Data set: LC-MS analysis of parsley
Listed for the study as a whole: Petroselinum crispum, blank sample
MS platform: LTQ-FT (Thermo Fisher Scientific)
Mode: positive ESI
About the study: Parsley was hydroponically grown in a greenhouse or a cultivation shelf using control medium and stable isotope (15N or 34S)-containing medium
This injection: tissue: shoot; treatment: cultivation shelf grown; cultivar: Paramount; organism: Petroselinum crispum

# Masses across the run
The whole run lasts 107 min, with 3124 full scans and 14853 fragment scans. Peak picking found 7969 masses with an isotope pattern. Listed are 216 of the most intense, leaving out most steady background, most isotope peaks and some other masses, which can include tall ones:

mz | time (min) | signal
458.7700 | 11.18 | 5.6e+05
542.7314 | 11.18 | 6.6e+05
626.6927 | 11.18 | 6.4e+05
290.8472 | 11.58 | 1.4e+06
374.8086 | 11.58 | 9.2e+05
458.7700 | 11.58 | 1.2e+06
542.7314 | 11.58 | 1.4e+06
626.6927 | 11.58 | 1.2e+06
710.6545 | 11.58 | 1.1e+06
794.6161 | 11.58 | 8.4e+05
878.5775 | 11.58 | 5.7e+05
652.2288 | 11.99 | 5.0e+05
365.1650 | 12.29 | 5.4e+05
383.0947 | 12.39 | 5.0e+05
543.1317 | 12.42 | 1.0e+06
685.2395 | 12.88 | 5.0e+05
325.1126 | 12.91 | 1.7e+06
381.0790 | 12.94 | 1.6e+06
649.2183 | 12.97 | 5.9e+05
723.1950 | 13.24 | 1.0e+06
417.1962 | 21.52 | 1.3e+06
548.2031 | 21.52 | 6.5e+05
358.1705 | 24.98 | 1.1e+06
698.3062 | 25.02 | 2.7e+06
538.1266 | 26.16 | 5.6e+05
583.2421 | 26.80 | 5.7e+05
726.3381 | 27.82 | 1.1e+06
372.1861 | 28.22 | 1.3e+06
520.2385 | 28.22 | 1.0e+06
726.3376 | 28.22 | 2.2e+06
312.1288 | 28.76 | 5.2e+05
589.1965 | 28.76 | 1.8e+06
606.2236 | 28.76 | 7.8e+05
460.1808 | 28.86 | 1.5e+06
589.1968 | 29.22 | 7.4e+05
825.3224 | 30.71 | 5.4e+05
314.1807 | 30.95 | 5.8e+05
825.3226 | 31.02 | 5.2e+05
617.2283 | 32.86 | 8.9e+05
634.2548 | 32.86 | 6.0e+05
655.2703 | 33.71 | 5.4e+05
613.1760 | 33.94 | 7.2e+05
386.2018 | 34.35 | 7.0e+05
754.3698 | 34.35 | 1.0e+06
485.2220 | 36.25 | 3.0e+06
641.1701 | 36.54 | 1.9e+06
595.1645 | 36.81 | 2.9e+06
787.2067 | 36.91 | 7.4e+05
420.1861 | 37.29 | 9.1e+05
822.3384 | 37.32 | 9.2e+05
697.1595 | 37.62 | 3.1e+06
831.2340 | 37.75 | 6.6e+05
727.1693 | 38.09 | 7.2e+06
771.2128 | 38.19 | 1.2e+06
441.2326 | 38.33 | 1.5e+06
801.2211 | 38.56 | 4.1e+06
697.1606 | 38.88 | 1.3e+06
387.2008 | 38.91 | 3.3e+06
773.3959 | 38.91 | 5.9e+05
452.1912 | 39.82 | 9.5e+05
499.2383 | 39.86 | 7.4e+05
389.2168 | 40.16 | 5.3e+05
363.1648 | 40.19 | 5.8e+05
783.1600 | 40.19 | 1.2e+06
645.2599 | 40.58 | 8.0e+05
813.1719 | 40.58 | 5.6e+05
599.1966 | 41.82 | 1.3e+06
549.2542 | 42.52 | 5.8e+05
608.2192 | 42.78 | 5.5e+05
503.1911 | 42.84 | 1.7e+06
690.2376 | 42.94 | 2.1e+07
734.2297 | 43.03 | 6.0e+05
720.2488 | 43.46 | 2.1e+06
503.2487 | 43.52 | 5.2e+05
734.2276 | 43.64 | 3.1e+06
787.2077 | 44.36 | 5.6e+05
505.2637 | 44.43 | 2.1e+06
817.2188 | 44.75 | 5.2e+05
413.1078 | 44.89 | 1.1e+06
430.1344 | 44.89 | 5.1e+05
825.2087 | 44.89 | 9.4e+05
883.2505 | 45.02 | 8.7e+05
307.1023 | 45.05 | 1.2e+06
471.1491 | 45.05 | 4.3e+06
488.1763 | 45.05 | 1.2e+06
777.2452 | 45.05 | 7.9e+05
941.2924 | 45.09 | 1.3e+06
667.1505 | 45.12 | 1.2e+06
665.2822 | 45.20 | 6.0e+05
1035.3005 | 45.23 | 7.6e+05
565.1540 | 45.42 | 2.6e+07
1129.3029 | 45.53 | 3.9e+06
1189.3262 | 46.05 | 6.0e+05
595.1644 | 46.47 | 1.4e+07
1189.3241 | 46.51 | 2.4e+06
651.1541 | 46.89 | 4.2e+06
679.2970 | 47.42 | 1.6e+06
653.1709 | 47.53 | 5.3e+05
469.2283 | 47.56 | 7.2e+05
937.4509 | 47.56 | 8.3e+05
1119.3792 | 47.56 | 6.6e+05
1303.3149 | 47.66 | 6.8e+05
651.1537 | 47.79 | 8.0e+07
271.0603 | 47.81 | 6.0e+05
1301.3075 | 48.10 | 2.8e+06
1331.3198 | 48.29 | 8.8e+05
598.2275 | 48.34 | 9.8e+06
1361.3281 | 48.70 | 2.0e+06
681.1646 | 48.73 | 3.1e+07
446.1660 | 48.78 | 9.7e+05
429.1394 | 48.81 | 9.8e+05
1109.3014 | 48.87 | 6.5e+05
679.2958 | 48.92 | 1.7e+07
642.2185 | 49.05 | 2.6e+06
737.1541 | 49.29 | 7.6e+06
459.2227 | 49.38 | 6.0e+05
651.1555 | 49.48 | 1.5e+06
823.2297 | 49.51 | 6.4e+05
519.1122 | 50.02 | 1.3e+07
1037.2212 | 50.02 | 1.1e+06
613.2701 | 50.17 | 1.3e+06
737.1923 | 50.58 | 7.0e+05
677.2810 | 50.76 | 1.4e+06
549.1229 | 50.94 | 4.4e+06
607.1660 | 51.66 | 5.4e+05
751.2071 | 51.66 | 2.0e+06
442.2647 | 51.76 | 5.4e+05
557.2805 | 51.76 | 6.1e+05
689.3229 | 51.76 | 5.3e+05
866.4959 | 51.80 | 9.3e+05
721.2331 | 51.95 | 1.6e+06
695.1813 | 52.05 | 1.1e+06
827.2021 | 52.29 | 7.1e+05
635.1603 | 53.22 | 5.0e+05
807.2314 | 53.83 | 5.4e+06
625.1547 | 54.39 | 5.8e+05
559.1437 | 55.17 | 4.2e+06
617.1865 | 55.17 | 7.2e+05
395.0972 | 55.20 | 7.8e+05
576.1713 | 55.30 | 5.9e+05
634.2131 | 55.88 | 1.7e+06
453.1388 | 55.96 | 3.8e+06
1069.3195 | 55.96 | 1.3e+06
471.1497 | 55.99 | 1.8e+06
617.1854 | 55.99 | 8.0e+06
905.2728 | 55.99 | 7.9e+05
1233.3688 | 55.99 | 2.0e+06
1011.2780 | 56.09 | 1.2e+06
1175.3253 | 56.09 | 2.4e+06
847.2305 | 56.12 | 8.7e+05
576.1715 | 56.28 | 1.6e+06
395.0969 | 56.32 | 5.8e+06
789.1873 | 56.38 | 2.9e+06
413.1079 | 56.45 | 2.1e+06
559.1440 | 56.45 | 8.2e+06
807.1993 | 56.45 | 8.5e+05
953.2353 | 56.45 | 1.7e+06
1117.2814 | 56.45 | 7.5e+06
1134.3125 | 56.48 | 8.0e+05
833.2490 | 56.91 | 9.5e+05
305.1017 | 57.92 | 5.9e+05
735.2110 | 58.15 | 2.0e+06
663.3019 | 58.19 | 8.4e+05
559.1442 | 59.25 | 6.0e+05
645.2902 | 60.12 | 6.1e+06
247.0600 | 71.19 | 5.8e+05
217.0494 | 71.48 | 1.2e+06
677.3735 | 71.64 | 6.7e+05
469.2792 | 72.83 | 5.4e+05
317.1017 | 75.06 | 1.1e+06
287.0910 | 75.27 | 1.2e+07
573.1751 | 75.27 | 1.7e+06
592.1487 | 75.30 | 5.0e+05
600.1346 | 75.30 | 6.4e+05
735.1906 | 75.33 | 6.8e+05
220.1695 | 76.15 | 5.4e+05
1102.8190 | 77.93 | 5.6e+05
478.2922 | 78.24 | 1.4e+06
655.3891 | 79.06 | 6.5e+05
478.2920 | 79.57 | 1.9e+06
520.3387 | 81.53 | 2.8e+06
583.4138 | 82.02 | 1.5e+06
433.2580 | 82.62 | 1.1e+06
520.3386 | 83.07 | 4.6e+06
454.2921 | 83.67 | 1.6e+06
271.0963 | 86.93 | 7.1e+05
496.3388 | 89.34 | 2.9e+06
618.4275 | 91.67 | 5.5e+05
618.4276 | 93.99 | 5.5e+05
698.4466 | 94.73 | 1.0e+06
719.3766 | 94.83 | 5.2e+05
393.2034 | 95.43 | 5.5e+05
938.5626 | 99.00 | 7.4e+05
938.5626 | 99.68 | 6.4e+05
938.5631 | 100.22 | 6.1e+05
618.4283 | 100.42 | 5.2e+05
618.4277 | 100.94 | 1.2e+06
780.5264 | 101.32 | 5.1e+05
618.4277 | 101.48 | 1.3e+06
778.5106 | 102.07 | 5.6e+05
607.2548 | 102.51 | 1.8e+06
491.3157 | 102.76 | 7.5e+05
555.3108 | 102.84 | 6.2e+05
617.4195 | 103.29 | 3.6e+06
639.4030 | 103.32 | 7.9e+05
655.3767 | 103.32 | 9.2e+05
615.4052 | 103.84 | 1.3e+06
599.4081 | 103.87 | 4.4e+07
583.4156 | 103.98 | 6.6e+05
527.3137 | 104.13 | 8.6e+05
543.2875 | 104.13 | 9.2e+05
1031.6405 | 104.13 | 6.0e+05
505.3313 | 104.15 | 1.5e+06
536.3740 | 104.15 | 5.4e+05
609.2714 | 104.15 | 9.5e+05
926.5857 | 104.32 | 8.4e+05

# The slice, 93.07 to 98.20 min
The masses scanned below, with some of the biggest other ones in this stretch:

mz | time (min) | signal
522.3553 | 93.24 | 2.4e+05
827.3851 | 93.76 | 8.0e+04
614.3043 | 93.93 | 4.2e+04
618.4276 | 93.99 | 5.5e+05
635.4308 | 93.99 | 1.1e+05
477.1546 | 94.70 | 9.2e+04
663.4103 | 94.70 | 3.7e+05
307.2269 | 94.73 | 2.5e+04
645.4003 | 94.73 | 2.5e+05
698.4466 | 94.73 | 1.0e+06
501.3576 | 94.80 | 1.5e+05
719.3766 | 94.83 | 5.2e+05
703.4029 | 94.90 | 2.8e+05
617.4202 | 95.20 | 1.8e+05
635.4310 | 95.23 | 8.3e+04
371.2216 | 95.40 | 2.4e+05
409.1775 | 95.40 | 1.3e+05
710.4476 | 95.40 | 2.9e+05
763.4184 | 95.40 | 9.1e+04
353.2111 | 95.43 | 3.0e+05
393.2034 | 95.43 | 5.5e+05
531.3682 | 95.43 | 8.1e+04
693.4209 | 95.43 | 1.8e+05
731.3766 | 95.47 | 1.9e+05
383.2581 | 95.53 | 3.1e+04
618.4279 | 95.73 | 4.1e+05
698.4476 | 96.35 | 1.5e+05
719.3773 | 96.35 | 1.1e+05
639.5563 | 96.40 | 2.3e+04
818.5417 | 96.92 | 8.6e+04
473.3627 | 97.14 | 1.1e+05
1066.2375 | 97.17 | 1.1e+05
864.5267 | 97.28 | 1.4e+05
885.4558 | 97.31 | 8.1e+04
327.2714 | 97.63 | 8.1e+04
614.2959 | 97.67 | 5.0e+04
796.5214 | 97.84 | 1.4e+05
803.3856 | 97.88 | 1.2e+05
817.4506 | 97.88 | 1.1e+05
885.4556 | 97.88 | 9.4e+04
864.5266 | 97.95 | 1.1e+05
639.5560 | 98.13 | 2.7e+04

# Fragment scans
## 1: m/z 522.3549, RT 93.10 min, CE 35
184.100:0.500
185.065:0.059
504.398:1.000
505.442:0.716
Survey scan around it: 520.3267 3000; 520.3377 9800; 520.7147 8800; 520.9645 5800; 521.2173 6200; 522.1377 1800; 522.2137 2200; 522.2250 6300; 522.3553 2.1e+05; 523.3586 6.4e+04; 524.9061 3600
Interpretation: Tentative composition C26H53NO7P+. This scan alone may not settle the call. Some main peaks are unassigned, so the spectrum may be mixed.

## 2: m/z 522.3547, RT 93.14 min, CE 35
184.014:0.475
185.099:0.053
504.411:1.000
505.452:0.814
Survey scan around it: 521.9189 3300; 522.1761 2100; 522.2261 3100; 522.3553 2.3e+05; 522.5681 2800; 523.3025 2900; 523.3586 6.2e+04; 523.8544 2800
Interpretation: Tentative composition C26H53NO7P+. This scan alone may not settle the call. Some main peaks are unassigned, so the spectrum may be mixed.

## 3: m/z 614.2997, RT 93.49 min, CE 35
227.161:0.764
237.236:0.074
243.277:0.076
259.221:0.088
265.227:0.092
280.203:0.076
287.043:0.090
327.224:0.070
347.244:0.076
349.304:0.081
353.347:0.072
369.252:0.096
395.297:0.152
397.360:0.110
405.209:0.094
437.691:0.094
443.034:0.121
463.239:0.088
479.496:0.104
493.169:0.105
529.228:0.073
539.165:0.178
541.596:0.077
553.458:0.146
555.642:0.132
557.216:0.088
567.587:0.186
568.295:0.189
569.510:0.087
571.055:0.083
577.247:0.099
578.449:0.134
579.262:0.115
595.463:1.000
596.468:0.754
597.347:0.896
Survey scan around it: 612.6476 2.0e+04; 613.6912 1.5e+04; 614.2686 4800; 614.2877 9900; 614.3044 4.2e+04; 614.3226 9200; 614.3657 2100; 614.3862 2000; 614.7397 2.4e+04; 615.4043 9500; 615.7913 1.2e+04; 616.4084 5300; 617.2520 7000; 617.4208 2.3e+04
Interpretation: Unknown. The spectrum may be mixed.

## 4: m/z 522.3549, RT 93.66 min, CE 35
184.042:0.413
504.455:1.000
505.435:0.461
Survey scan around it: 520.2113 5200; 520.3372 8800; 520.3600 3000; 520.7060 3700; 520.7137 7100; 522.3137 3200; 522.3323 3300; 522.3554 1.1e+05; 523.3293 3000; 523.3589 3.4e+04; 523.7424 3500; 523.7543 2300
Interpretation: Tentative composition C26H53NO7P+. This scan alone may not settle the call. Some main peaks are unassigned, so the spectrum may be mixed.

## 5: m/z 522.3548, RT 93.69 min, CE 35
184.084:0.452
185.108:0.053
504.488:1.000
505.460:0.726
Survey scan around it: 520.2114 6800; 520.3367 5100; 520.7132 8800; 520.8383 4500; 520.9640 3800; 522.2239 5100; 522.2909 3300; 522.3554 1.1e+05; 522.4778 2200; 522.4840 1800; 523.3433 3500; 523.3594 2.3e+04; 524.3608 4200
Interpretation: Tentative composition C26H53NO7P+. This scan alone may not settle the call. Some main peaks are unassigned, so the spectrum may be mixed.

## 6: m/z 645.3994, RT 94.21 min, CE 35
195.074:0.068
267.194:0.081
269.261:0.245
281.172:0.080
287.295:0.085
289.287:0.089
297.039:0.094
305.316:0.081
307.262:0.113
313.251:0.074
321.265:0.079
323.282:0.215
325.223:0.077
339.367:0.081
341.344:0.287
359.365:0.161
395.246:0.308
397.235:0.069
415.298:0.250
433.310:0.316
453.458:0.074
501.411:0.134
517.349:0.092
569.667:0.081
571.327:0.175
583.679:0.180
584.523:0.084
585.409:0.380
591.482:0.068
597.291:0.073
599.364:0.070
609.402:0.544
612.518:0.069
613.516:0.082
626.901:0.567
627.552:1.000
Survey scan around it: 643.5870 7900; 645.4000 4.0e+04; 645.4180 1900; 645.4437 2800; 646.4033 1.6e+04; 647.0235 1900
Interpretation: Tentative composition C37H57O9+. Some main peaks are unassigned, so the spectrum may be mixed.

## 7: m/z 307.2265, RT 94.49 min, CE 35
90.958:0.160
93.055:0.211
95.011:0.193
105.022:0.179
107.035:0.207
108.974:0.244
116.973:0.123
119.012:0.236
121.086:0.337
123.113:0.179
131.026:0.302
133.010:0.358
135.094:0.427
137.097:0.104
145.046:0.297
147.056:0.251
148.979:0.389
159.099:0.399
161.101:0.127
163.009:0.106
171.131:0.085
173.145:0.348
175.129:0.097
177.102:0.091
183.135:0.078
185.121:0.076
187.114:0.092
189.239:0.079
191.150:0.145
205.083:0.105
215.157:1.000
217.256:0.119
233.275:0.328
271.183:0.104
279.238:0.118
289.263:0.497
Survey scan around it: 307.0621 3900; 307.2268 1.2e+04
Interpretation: Tentative composition C19H31O3+. Some main peaks are unassigned, so the spectrum may be mixed.

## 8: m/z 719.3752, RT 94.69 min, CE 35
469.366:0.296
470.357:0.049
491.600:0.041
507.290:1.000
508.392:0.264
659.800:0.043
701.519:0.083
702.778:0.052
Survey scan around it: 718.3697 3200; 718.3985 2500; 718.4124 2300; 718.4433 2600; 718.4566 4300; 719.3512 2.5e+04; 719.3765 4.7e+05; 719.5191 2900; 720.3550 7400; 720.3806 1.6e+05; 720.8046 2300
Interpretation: Candidate ion formulas, none certain: C37H55N2O12+, score 0.22.

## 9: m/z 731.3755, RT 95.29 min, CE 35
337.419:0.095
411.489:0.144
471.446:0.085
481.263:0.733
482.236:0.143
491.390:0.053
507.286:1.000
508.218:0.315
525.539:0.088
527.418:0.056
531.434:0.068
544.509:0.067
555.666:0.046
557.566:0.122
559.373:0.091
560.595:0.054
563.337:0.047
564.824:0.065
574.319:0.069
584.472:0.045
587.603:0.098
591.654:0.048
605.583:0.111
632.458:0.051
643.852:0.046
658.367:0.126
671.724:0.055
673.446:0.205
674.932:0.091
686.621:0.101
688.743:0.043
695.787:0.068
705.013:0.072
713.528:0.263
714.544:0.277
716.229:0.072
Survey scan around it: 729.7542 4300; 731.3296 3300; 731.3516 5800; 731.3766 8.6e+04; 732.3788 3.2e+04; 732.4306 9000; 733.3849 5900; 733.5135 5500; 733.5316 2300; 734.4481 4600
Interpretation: Candidate ion formulas, none certain: C38H55N2O12+, score 0.10.

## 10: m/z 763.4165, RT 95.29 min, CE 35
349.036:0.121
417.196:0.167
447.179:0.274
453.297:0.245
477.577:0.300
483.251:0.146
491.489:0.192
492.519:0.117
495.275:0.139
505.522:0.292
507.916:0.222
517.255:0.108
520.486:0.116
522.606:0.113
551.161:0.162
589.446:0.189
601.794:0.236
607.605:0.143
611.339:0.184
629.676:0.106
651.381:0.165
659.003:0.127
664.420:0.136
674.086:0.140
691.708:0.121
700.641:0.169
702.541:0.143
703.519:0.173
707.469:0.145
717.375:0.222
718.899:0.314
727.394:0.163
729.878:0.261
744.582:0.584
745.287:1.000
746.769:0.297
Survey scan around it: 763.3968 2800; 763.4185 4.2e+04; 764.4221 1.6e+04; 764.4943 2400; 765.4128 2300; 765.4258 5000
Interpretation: Neutral losses: 2 H2O to 727.394, C2H6O to 717.375.

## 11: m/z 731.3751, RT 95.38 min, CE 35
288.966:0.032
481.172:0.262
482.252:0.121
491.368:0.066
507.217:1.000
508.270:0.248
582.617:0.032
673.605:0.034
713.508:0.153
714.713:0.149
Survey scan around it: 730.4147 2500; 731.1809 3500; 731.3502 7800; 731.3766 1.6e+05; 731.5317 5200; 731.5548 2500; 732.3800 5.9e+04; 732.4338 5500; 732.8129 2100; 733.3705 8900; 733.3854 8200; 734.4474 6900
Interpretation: Candidate ion formulas, none certain: C38H55N2O12+, score 0.23.

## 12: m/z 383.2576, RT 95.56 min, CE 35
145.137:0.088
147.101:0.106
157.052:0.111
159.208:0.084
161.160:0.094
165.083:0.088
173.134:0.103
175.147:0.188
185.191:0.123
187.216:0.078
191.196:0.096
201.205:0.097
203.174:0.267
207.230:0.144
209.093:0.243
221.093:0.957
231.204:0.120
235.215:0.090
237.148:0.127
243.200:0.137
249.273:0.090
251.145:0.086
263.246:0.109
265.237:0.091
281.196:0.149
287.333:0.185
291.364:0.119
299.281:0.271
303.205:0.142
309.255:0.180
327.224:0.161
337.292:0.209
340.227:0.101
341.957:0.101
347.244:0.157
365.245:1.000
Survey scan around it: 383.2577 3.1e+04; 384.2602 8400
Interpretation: Tentative composition C25H35O3+. Some main peaks are unassigned, so the spectrum may be mixed.

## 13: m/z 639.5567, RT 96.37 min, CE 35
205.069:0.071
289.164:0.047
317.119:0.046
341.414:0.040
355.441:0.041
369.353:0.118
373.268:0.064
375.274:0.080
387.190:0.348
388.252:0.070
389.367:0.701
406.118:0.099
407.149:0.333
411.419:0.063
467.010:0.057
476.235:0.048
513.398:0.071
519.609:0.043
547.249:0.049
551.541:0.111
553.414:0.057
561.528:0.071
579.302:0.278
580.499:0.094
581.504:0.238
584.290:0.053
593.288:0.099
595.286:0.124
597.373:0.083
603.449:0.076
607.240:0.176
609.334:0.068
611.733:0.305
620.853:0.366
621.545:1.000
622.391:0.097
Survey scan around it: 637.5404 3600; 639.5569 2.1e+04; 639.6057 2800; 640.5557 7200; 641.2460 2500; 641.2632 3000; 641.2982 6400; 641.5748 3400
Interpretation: Tentative composition C39H75O6+. Some main peaks are unassigned, so the spectrum may be mixed.

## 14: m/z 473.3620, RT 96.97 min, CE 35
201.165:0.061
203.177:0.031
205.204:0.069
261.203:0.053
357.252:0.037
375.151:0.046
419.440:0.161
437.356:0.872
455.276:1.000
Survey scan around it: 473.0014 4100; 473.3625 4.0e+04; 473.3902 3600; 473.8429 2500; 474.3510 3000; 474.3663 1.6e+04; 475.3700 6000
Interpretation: Tentative composition C30H49O4+. Some main peaks are unassigned, so the spectrum may be mixed.

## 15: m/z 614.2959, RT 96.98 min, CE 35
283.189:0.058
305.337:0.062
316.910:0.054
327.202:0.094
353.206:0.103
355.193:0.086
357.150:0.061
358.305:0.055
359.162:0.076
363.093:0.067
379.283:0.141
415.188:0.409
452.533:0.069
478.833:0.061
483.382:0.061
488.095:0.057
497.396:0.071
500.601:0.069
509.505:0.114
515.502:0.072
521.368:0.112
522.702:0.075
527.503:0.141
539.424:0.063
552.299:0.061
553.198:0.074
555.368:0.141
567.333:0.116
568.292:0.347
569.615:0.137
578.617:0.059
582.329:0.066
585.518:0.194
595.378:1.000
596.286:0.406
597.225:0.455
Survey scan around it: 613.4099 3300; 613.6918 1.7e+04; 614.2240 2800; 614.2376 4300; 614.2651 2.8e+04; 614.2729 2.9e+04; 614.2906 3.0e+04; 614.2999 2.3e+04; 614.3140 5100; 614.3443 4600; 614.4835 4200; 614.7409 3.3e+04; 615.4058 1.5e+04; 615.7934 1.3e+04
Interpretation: Neutral losses: H2O to 596.286, CH2O2 to 568.292. The spectrum may be mixed.

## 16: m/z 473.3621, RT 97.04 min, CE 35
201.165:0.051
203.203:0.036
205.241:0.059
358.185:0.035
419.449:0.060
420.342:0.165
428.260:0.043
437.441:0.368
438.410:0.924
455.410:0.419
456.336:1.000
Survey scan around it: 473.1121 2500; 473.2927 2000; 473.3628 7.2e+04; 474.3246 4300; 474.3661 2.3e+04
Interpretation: Tentative composition C30H49O4+. This scan alone may not settle the call. Some main peaks are unassigned, so the spectrum may be mixed.

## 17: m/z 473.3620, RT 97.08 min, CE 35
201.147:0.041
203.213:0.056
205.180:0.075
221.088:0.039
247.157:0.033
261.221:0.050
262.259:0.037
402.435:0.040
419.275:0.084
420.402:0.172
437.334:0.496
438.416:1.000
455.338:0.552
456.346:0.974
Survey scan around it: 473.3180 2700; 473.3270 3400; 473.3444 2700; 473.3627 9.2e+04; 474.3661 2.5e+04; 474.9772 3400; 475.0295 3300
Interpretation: Tentative composition C30H49O4+. Some main peaks are unassigned, so the spectrum may be mixed.

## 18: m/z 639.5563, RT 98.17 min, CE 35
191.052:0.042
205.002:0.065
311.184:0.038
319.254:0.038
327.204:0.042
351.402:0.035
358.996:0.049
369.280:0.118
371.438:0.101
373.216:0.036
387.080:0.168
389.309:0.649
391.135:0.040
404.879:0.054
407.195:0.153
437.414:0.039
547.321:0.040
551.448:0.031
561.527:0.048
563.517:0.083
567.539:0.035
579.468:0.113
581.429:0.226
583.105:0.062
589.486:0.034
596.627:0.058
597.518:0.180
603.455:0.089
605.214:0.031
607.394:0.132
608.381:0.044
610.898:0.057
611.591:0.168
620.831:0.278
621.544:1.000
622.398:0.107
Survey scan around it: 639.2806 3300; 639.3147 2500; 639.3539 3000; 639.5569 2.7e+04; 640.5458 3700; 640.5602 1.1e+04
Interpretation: Tentative composition C39H75O6+. Some main peaks are unassigned, so the spectrum may be mixed.

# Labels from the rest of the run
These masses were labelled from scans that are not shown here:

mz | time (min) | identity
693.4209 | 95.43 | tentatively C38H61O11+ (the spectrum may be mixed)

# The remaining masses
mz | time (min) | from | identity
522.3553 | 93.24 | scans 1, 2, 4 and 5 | tentatively C26H53NO7P+ (the spectrum may be mixed)
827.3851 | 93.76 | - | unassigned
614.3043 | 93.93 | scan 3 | unassigned
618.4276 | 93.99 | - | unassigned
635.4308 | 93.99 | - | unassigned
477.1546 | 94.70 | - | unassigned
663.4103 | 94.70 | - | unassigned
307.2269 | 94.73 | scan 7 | tentatively C19H31O3+ (the spectrum may be mixed)
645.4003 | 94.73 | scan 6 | tentatively C37H57O9+ (the spectrum may be mixed)
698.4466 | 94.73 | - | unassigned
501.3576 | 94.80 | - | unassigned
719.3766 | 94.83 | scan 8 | unassigned
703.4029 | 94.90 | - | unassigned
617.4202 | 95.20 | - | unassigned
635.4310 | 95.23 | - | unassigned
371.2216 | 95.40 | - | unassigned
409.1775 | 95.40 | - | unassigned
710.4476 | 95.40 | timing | probably [M+NH4]+ of the molecule that gives 693.4209 (tentatively C38H60O11)
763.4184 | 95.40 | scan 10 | unassigned
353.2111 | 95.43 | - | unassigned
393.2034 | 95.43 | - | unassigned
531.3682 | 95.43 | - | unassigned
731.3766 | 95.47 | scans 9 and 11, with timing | probably [M+K]+ of the molecule that gives 693.4209 (tentatively C38H60O11)
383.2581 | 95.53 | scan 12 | tentatively C25H35O3+ (the spectrum may be mixed)
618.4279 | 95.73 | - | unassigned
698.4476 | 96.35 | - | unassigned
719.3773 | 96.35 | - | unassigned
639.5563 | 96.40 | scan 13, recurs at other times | tentatively C39H75O6+ (the spectrum may be mixed) (perhaps background, or a peak's tail)
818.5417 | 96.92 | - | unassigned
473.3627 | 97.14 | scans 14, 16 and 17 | tentatively C30H49O4+ (the spectrum may be mixed)
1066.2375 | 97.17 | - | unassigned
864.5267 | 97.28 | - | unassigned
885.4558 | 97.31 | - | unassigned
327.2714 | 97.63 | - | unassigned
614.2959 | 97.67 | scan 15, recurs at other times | unassigned (perhaps background, or a peak's tail)
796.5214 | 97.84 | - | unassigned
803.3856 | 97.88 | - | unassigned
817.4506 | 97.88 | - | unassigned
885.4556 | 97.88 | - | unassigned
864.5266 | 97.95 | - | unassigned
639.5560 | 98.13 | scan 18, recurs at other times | tentatively C39H75O6+ (the spectrum may be mixed) (perhaps background, or a peak's tail)

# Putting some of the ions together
- At 95.43 min, 3 masses probably come from one molecule, C38H60O11: 693.4209 [M+H]+, 710.4476 [M+NH4]+ and 731.3766 [M+K]+.